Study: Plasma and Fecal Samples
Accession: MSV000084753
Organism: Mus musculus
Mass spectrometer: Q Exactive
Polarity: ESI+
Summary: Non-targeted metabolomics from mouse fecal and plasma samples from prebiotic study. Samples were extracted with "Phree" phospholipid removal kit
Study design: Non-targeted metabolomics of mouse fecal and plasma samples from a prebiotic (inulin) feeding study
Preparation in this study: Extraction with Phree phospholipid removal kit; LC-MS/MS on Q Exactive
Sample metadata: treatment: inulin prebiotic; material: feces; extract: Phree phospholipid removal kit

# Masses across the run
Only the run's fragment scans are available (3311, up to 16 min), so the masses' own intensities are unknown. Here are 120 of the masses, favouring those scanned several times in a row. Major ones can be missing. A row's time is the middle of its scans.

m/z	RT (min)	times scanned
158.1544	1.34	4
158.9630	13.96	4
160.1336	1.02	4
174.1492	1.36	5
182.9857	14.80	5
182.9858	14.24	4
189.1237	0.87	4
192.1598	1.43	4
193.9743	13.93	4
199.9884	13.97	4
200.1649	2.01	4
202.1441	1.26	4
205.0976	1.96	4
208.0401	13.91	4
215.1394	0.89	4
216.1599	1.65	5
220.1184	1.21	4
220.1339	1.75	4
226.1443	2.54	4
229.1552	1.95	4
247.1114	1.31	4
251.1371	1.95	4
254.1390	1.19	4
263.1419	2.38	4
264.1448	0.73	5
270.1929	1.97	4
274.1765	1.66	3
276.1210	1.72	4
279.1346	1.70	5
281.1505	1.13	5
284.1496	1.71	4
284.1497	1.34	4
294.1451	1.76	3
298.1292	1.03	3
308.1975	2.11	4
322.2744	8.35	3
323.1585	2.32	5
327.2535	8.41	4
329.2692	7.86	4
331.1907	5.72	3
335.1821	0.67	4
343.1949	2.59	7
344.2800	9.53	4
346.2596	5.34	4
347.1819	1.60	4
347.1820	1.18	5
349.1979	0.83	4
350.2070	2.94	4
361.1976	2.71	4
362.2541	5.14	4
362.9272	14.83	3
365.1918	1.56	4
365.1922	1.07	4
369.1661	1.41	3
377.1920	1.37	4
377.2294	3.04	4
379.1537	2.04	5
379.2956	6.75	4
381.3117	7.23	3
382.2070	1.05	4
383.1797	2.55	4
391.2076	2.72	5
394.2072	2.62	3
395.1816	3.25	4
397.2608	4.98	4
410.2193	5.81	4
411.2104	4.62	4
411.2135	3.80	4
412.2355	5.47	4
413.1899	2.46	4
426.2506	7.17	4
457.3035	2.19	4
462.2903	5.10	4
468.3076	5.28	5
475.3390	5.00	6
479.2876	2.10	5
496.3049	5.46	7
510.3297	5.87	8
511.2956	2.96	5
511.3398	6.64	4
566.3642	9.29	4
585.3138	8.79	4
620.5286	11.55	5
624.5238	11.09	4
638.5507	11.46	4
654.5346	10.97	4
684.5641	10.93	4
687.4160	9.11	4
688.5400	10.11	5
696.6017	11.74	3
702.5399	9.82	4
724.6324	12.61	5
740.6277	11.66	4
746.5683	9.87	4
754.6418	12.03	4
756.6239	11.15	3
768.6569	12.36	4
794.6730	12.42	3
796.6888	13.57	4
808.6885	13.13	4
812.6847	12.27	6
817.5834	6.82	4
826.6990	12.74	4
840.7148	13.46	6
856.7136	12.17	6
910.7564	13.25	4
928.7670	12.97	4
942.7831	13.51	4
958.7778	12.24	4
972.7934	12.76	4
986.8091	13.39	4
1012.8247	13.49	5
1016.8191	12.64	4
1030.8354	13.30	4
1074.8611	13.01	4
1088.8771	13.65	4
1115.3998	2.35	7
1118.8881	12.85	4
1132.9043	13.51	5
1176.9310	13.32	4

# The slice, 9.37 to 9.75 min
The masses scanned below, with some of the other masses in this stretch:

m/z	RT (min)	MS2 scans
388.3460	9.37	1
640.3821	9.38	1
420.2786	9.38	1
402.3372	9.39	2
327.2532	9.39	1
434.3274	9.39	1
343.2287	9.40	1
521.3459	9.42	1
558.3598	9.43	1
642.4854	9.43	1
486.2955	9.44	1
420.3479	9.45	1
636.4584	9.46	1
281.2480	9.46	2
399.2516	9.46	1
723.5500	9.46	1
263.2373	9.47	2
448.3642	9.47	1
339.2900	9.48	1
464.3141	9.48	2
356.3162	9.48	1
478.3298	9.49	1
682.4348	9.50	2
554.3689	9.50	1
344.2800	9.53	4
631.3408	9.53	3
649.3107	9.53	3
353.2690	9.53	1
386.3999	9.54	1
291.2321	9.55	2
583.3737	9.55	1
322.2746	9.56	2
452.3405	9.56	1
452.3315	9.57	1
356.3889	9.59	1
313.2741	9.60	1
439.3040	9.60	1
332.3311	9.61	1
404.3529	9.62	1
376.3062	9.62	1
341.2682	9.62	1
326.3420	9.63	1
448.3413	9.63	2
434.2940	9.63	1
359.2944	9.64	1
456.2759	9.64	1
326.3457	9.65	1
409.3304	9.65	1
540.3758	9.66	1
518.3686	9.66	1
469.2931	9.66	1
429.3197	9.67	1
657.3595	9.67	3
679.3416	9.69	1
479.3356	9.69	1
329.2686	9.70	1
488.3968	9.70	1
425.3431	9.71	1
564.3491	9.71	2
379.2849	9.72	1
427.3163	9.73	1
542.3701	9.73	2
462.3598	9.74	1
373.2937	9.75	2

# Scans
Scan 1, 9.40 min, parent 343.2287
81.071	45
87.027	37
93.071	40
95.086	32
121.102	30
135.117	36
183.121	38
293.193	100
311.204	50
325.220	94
Precursor loses CH4O to 311.204. Small ions: 135.117 C10H15+, 121.102 C9H13+, 95.086 C7H11+, 93.071 C7H9+, 81.071 C6H9+.

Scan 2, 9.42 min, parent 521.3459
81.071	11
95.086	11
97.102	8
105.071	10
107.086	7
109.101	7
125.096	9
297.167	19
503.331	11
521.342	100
Small ions: 125.096 C8H13O+, 109.101 C8H13+, 107.086 C8H11+, 105.071 C8H9+, 97.102 C7H13+, 95.086 C7H11+, 81.071 C6H9+.

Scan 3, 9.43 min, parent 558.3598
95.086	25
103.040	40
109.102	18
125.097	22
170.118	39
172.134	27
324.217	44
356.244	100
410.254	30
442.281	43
Small ions: 125.097 C8H13O+, 109.102 C8H13+, 103.040 C4H7O3+, 95.086 C7H11+.

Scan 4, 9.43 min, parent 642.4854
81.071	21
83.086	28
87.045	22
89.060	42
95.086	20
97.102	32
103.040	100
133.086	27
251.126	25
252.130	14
Small ions: 133.086 C6H13O3+, 103.040 C4H7O3+, 97.102 C7H13+, 95.086 C7H11+, 89.060 C4H9O2+, 87.045 C4H7O2+, 83.086 C6H11+, 81.071 C6H9+. Commonly read as 133.086 (polyethylene glycol unit), 89.060 (polyethylene glycol unit), though other structures fit.

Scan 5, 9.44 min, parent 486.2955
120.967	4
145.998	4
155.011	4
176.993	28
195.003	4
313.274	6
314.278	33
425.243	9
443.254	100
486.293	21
Probably LPE O-18:2, C23H46NO6P, as [M+Na]+.
Annotated peaks:
  145.998: C2H6NNaO3P+
  176.993: C3H7NaO5P+
  195.003: C3H9NaO6P+
  313.274: C19H37O3+
  425.243: C21H39NaO5P+ (loss of C2H7NO)
  443.254: C21H41NaO6P+ (loss of C2H5N)
  486.293: C23H46NNaO6P+ precursor

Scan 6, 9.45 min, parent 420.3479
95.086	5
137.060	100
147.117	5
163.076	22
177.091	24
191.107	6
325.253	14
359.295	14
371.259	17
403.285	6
Ion formula C26H46NO3+; adduct and structure open.
Annotated peaks:
  95.086: C7H11+
  137.060: C8H9O2+
  147.117: C11H15+
  163.076: C10H11O2+
  177.091: C11H13O2+
  191.107: C12H15O2+
  325.253: C23H33O+
  359.295: C24H39O2+ (loss of C2H7NO)

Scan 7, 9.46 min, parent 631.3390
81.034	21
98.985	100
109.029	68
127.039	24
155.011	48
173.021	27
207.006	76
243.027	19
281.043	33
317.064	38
Small ions: 127.039 C6H7O3+, 109.029 C6H5O2+, 81.034 C5H5O+.

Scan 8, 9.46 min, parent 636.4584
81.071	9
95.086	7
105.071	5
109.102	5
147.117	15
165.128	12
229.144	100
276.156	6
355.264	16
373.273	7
Candidate ion formulas, none certain: C35H62N3O7+, score 0.51; C33H67NO8P+, score 0.12. Under C35H62N3O7+: assigned product ions: 355.264 C24H35O2+, 276.156 C11H22N3O5+, 229.144 C12H21O4+, 165.128 C11H17O+, 147.117 C11H15+, 109.102 C8H13+, 105.071 C8H9+, 95.086 C7H11+, 81.071 C6H9+.

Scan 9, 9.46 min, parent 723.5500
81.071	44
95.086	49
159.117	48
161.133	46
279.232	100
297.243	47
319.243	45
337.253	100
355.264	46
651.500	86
Candidate ion formulas, none certain: C41H75N2O8+, score 0.10. Small ions: 161.133 C12H17+, 159.117 C12H15+, 95.086 C7H11+, 81.071 C6H9+.

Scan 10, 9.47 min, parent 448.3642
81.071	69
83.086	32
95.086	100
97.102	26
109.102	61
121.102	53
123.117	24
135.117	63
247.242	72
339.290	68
Likely formula C24H46O6 ([M+NH4]+, ion C24H50NO6+). Likely class: Glycerolipids.
Annotated peaks:
  81.071: C6H9+
  83.086: C6H11+
  95.086: C7H11+
  97.102: C7H13+
  109.102: C8H13+
  121.102: C9H13+
  123.117: C9H15+
  135.117: C10H15+
  339.290: C21H39O3+
Ranked candidates for C24H46O6 [M+NH4]+:
  Diglyceryl monooleate, CCCCCCCCC=CCCCCCCCC(=O)OCC(O)COCC(O)CO 0.23
  [2-(2,3-dihydroxypropoxy)-3-hydroxypropyl] octadec-9-enoate, CCCCCCCCC=CCCCCCCCC(=O)OCC(CO)OCC(O)CO 0.09
  CCCCCCCCC=CCCCCCCCC(=O)OC(CO)COCC(O)CO 0.08
  something else 0.60

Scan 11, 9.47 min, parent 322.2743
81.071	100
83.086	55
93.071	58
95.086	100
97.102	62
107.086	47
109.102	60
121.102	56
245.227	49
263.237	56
A weak lead: NAE 18:3, C20H35NO2, [M+H]+.
Annotated peaks:
  81.071: C6H9+
  83.086: C6H11+
  93.071: C7H9+
  95.086: C7H11+
  97.102: C7H13+
  107.086: C8H11+
  109.102: C8H13+
  121.102: C9H13+
  245.227: C18H29+ (loss of C2H7NO2)
  263.237: C18H31O+ (loss of C2H5NO)

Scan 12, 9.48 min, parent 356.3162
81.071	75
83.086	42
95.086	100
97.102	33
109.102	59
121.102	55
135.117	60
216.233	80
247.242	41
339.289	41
Ion formula C21H42NO3+; adduct and structure open.
Annotated peaks:
  81.071: C6H9+
  83.086: C6H11+
  95.086: C7H11+
  97.102: C7H13+
  109.102: C8H13+
  121.102: C9H13+
  135.117: C10H15+
  216.233: C13H30NO+
  247.242: C18H31+
  339.289: C21H39O3+ (loss of NH3)

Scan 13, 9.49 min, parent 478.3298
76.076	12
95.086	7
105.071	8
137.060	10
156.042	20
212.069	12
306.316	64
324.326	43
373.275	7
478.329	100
Probably LPE O-19:2, C24H48NO6P, as [M+H]+.
Annotated peaks:
  76.076: C3H10NO+
  95.086: C7H11+
  105.071: C8H9+
  137.060: C8H9O2+
  156.042: C3H11NO4P+
  212.069: C6H15NO5P+
  306.316: C21H40N+
  324.326: C21H42NO+
  373.275: C24H37O3+
  478.329: C24H49NO6P+ precursor

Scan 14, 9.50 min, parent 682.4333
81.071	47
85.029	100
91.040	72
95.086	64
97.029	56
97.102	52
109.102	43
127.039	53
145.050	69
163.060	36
Candidate ion formulas, none certain: C40H60NO8+, score 0.44. Small ions: 127.039 C6H7O3+, 109.102 C8H13+, 97.102 C7H13+, 97.029 C5H5O2+, 95.086 C7H11+, 91.040 C3H7O3+, 85.029 C4H5O2+, 81.071 C6H9+.

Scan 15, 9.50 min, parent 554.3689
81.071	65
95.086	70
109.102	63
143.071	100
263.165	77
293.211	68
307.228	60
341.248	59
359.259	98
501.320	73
Best ion formula, uncertain: C30H52NO8+.
Annotated peaks:
  81.071: C6H9+
  95.086: C7H11+
  109.102: C8H13+
  143.071: C7H11O3+
  263.165: C16H23O3+
  293.211: C18H29O3+
  307.228: C19H31O3+
  359.259: C23H35O3+
  501.320: C30H45O6+ (loss of 2 H2O + NH3)

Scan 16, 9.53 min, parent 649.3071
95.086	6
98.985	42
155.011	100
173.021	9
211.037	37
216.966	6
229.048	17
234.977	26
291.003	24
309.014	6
Small ions: 95.086 C7H11+.

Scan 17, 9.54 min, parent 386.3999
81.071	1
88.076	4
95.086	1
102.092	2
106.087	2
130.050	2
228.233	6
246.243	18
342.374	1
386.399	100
[M]+ of C24H52NO2; a weak lead is didecyl-bis(2-hydroxyethyl)azanium, CCCCCCCCCC[N+](CCO)(CCO)CCCCCCCCCC or something close to it. Likely class: Organonitrogen compounds.
Annotated peaks:
  81.071: C6H9+
  88.076: C4H10NO+
  95.086: C7H11+
  102.092: C5H12NO+
  106.087: C4H12NO2+
  228.233: C14H30NO+
  246.243: C14H32NO2+
  342.374: C22H48NO+ (loss of C2H4O)
  386.399: C24H52NO2+ precursor

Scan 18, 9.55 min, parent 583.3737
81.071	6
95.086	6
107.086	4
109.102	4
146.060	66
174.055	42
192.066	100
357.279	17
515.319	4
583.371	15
Likely formula C34H47NO6 ([M+NH4]+, ion C34H51N2O6+). Likely class: Steroids and steroid derivatives.
Annotated peaks:
  81.071: C6H9+
  95.086: C7H11+
  109.102: C8H13+
  146.060: C9H8NO+
  174.055: C10H8NO2+
  192.066: C10H10NO3+
  357.279: C24H37O2+
  583.371: C34H51N2O6+ precursor
Ranked candidates for C34H47NO6 [M+NH4]+:
  CC(CCC(=O)O)C1CCC2C3C(O)CC4CC(OC(=O)CC5C(=O)Nc6ccccc65)CCC4(C)C3CCC12C (in silico) 0.13
  CC(CCC(=O)O)C1CCC2C3CC(O)C4CC(OC(=O)CC5C(=O)Nc6ccccc65)CCC4(C)C3CCC12C (in silico) 0.07
  something else 0.80

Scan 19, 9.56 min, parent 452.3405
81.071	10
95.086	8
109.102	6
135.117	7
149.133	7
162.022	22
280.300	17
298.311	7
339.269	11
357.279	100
Small ions: 149.133 C11H17+, 135.117 C10H15+, 109.102 C8H13+, 95.086 C7H11+, 81.071 C6H9+.

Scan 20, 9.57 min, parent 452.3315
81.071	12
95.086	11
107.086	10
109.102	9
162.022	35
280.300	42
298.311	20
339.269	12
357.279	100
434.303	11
Candidate ion formulas, none certain: C25H46N3O2S+, score 0.15. Small ions: 109.102 C8H13+, 107.086 C8H11+, 95.086 C7H11+, 81.071 C6H9+.

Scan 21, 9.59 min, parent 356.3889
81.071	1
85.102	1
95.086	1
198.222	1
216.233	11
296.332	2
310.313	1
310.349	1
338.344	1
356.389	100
Ion formula C23H50NO+; adduct and structure open.
Annotated peaks:
  81.071: C6H9+
  85.102: C6H13+
  95.086: C7H11+
  198.222: C13H28N+
  216.233: C13H30NO+
  296.332: C20H42N+ (loss of C3H8O)
  310.349: C21H44N+ (loss of C2H6O)
  356.389: C23H50NO+ precursor
Ranked candidates:
  didecyl-(2-hydroxyethyl)-methylazanium, CCCCCCCCCC[N+](C)(CCO)CCCCCCCCCC as [M]+ 0.22
  3-(didecylamino)propan-1-ol, CCCCCCCCCCN(CCCO)CCCCCCCCCC as [M+H]+ 0.07
  something else 0.71

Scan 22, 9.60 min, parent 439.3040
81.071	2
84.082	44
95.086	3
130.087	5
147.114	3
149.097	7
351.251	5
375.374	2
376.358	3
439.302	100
Small ions: 149.097 C10H13O+, 147.114 C6H15N2O2+, 130.087 C6H12NO2+, 95.086 C7H11+, 84.082 C5H10N+, 81.071 C6H9+. Commonly read as 84.082 (lysine or pipecolate immonium), though other structures fit.

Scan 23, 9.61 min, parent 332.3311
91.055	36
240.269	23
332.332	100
Benzyl-dimethyl-tetradecylammonium, CCCCCCCCCCCCCC[N+](C)(C)Cc1ccccc1 or a close isomer (C23H42N, [M]+).
Annotated peaks:
  91.055: C7H7+
  240.269: C16H34N+ (loss of C7H8)
  332.332: C23H42N+ precursor

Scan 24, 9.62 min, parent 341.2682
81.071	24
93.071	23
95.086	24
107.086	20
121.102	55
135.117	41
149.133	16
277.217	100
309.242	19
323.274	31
Likely formula C20H36O4 ([M+H]+, ion C20H37O4+). Likely class: Fatty Acyls.
Annotated peaks:
  81.071: C6H9+
  93.071: C7H9+
  95.086: C7H11+
  107.086: C8H11+
  121.102: C9H13+
  135.117: C10H15+
  149.133: C11H17+
  277.217: C18H29O2+
  309.242: C19H33O3+ (loss of CH4O)
Ranked candidates for C20H36O4 [M+H]+:
  dimethyl (E)-octadec-9-enedioate, COC(=O)CCCCCCCC=CCCCCCCCC(=O)OC 0.35
  something else 0.65

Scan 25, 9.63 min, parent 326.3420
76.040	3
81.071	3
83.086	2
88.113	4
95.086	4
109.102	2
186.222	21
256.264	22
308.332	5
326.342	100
Likely formula C21H43NO ([M+H]+, ion C21H44NO+).
Annotated peaks:
  81.071: C6H9+
  83.086: C6H11+
  88.113: C5H14N+
  95.086: C7H11+
  109.102: C8H13+
  186.222: C12H28N+
  256.264: C16H34NO+ (loss of C5H10)
  308.332: C21H42N+ (loss of H2O)
  326.342: C21H44NO+ precursor

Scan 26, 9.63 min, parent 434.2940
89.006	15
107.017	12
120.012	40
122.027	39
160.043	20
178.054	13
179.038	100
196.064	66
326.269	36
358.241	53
[M+H]+ of C22H43NO5S; a weak lead is CCCCCCCCCCCCCCCC(=O)NC(CSCC(O)CO)C(=O)O or something close to it. Likely class: Carboxylic acids and derivatives.
Annotated peaks:
  89.006: C3H5OS+
  107.017: C3H7O2S+
  120.012: C3H6NO2S+
  122.027: C3H8NO2S+
  160.043: C6H10NO2S+
  178.054: C6H12NO3S+
  179.038: C6H11O4S+
  196.064: C6H14NO4S+
  326.269: C19H36NO3+
  358.241: C19H36NO3S+ (loss of C3H8O2)

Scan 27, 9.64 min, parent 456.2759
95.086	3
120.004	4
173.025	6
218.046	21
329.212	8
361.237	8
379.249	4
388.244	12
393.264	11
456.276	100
Appears at about the same time as scan 26, and together they fit one molecule, C22H43NO5S, as [M+H]+ there and [M+Na]+ here. The ion is then C22H43NNaO5S+.
Annotated peaks:
  95.086: C7H11+
  120.004: C7H4S+•
  329.212: C16H34NaO3S+
  393.264: C21H38NaO5+ (loss of CH5NS)
  456.276: C22H43NNaO5S+ precursor
Ranked candidates for C22H43NO5S [M+Na]+:
  CCCCCCCCCCCCCCCC(=O)NC(CSCC(O)CO)C(=O)O 0.22
  something else 0.78

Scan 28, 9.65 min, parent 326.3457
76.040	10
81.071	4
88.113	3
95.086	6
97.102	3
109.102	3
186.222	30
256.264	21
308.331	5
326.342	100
Small ions: 109.102 C8H13+, 97.102 C7H13+, 95.086 C7H11+, 88.113 C5H14N+, 81.071 C6H9+, 76.040 C2H6NO2+.

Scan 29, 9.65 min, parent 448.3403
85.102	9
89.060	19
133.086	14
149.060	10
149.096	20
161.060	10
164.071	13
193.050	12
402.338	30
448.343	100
Ion formula C27H46NO4+; adduct and structure open. This scan alone may not settle the call.
Annotated peaks:
  85.102: C6H13+
  149.060: C9H9O2+
  149.096: C10H13O+
  161.060: C10H9O2+
  164.071: C9H10NO2+
  193.050: C10H9O4+
  402.338: C26H44NO2+ (loss of CH2O2)
  448.343: C27H46NO4+ precursor

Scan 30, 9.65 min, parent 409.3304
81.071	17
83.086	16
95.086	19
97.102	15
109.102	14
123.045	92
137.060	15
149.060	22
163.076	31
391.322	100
Likely formula C25H44O4 ([M+H]+, ion C25H45O4+). Likely class: Fatty Acyls.
Annotated peaks:
  81.071: C6H9+
  83.086: C6H11+
  95.086: C7H11+
  97.102: C7H13+
  109.102: C8H13+
  123.045: C7H7O2+
  137.060: C8H9O2+
  149.060: C9H9O2+
  163.076: C10H11O2+
  391.322: C25H43O3+ (loss of H2O)

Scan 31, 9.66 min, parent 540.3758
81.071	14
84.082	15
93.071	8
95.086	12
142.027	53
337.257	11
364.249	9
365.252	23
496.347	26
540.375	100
Small ions: 95.086 C7H11+, 93.071 C7H9+, 84.082 C5H10N+, 81.071 C6H9+. Commonly read as 84.082 (lysine or pipecolate immonium), though other structures fit.

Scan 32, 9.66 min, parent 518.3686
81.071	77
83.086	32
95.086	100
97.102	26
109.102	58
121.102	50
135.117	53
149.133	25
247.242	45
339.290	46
Best ion formula, uncertain: C27H52NO8+. This ion alone may not settle the call.
Annotated peaks:
  81.071: C6H9+
  83.086: C6H11+
  95.086: C7H11+
  97.102: C7H13+
  109.102: C8H13+
  121.102: C9H13+
  135.117: C10H15+
  149.133: C11H17+
  247.242: C18H31+
  339.290: C21H39O3+

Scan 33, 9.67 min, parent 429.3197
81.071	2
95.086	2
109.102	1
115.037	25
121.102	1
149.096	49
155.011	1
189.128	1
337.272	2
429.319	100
Likely formula C22H46O6 ([M+Na]+, ion C22H46NaO6+).
Annotated peaks:
  95.086: C7H11+
  115.037: C3H8NaO3+
  149.096: C10H13O+
  337.272: C19H38NaO3+ (loss of C3H8O3)
  429.319: C22H46NaO6+ precursor

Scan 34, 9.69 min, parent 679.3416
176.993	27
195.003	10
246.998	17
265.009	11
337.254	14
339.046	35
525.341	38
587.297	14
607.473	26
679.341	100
Best ion formula, uncertain: C30H57NaO13P+.
Annotated peaks:
  176.993: C3H7NaO5P+
  195.003: C3H9NaO6P+
  246.998: C6H9NaO7P+
  265.009: C6H11NaO8P+
  337.254: C24H33O+
  525.341: C27H50NaO8+
  587.297: C27H49NaO10P+ (loss of C3H8O3)
  679.341: C30H57NaO13P+ precursor

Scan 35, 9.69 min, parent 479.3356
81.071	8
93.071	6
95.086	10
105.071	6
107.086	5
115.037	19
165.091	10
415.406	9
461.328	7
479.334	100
Candidate ion formulas, none certain: C26H48NaO6+, score 0.10. Precursor loses H2O to 461.328. Small ions: 107.086 C8H11+, 105.071 C8H9+, 95.086 C7H11+, 93.071 C7H9+, 81.071 C6H9+.

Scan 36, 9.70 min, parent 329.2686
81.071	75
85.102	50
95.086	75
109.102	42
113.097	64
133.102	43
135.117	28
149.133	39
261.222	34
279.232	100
A weak lead: FA 18:1;O2 methyl ester, C19H36O4, [M+H]+.
Annotated peaks:
  81.071: C6H9+
  85.102: C6H13+
  95.086: C7H11+
  109.102: C8H13+
  113.097: C7H13O+
  133.102: C10H13+
  135.117: C10H15+
  149.133: C11H17+
  261.222: C18H29O+
  279.232: C18H31O2+

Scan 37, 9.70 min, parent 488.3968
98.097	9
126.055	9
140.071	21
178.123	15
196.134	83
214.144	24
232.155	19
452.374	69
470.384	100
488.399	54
Candidate ion formulas, none certain: C27H54NO6+, score 0.89. If right, neutral C27H53NO6, [M+H]+. Under C27H54NO6+: fragments: 470.384 C27H52NO5+, 452.374 C27H50NO4+, 232.155 C11H22NO4+, 214.144 C11H20NO3+, 196.134 C11H18NO2+, 178.123 C11H16NO+, 140.071 C7H10NO2+, 126.055 C6H8NO2+, 98.097 C6H12N+.

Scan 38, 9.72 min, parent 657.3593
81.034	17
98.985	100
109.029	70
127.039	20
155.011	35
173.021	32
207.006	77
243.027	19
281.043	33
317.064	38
Candidate ion formulas, none certain: C35H54NaO10+, score 0.10. Small ions: 127.039 C6H7O3+, 109.029 C6H5O2+, 81.034 C5H5O+.

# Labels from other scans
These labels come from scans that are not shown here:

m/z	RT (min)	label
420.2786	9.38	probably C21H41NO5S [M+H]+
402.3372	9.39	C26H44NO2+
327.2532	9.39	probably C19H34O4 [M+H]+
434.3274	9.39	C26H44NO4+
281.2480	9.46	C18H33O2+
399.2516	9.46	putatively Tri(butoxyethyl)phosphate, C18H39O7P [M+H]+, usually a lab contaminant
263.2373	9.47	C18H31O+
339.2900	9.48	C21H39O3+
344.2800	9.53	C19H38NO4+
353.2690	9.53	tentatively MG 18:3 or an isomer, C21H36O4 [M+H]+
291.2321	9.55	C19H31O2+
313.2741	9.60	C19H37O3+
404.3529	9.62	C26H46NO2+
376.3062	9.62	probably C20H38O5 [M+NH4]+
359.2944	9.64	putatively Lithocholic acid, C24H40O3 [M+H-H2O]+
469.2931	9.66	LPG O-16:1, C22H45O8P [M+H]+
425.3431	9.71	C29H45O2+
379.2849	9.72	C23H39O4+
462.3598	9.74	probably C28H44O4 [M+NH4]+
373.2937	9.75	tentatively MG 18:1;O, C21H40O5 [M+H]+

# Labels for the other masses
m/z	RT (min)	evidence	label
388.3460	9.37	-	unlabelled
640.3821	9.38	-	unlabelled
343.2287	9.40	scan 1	unlabelled
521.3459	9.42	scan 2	unlabelled
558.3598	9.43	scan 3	unlabelled
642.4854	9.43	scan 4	unlabelled
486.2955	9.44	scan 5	likely LPE O-18:2, C23H46NO6P [M+Na]+
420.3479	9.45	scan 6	C26H46NO3+
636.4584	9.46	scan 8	unlabelled
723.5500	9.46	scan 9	unlabelled
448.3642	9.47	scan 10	probably C24H46O6 [M+NH4]+
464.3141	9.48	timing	probably [M+H]+ of the molecule that gives 486.2955 (likely LPE O-18:2)
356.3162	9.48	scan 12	C21H42NO3+
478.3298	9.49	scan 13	likely LPE O-19:2, C24H48NO6P [M+H]+
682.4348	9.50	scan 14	unlabelled
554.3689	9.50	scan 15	tentatively C30H52NO8+
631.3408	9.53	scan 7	unlabelled
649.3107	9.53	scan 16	unlabelled
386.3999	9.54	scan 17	tentatively didecyl-bis(2-hydroxyethyl)azanium or an isomer, C24H52NO2 [M]+, usually a lab contaminant
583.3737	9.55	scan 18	probably C34H47NO6 [M+NH4]+
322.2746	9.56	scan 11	tentatively NAE 18:3, C20H35NO2 [M+H]+
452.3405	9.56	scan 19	unlabelled
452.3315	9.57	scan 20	unlabelled
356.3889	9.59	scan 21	C23H50NO+
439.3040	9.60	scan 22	unlabelled
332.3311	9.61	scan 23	Benzyl-dimethyl-tetradecylammonium or an isomer, C23H42N [M]+, usually a lab contaminant
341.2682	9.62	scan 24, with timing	probably [M+H-H2O]+ of the molecule that gives 376.3062 (C20H38O5)
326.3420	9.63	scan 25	probably C21H43NO [M+H]+
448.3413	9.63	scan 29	probably C27H46NO4+
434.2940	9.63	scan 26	tentatively CCCCCCCCCCCCCCCC(=O)NC(CSCC(O)CO)C(=O)O or an isomer, C22H43NO5S [M+H]+
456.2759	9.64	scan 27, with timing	probably [M+Na]+ of the molecule that gives 434.2940 (tentatively CCCCCCCCCCCCCCCC(=O)NC(CSCC(O)CO)C(=O)O or an isomer)
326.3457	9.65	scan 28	unlabelled
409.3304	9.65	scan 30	probably C25H44O4 [M+H]+
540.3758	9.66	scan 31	unlabelled
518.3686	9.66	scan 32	tentatively C27H52NO8+
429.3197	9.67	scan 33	probably C22H46O6 [M+Na]+
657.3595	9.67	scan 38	unlabelled
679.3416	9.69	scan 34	tentatively C30H57NaO13P+
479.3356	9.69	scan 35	unlabelled
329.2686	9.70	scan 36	tentatively FA 18:1;O2 methyl ester, C19H36O4 [M+H]+
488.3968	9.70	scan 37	unlabelled
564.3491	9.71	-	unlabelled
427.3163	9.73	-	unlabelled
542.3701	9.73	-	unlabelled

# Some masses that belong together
- At 9.44 min, 2 masses probably come from one molecule, likely LPE O-18:2 (C23H46NO6P): 486.2955 [M+Na]+ and 464.3141 [M+H]+.
- At 9.62 min, 2 masses probably come from one molecule, C20H38O5: 376.3062 [M+NH4]+ and 341.2682 [M+H-H2O]+.
- At 9.63 min, 2 masses probably come from one molecule, tentatively CCCCCCCCCCCCCCCC(=O)NC(CSCC(O)CO)C(=O)O or an isomer (C22H43NO5S): 434.2940 [M+H]+ and 456.2759 [M+Na]+.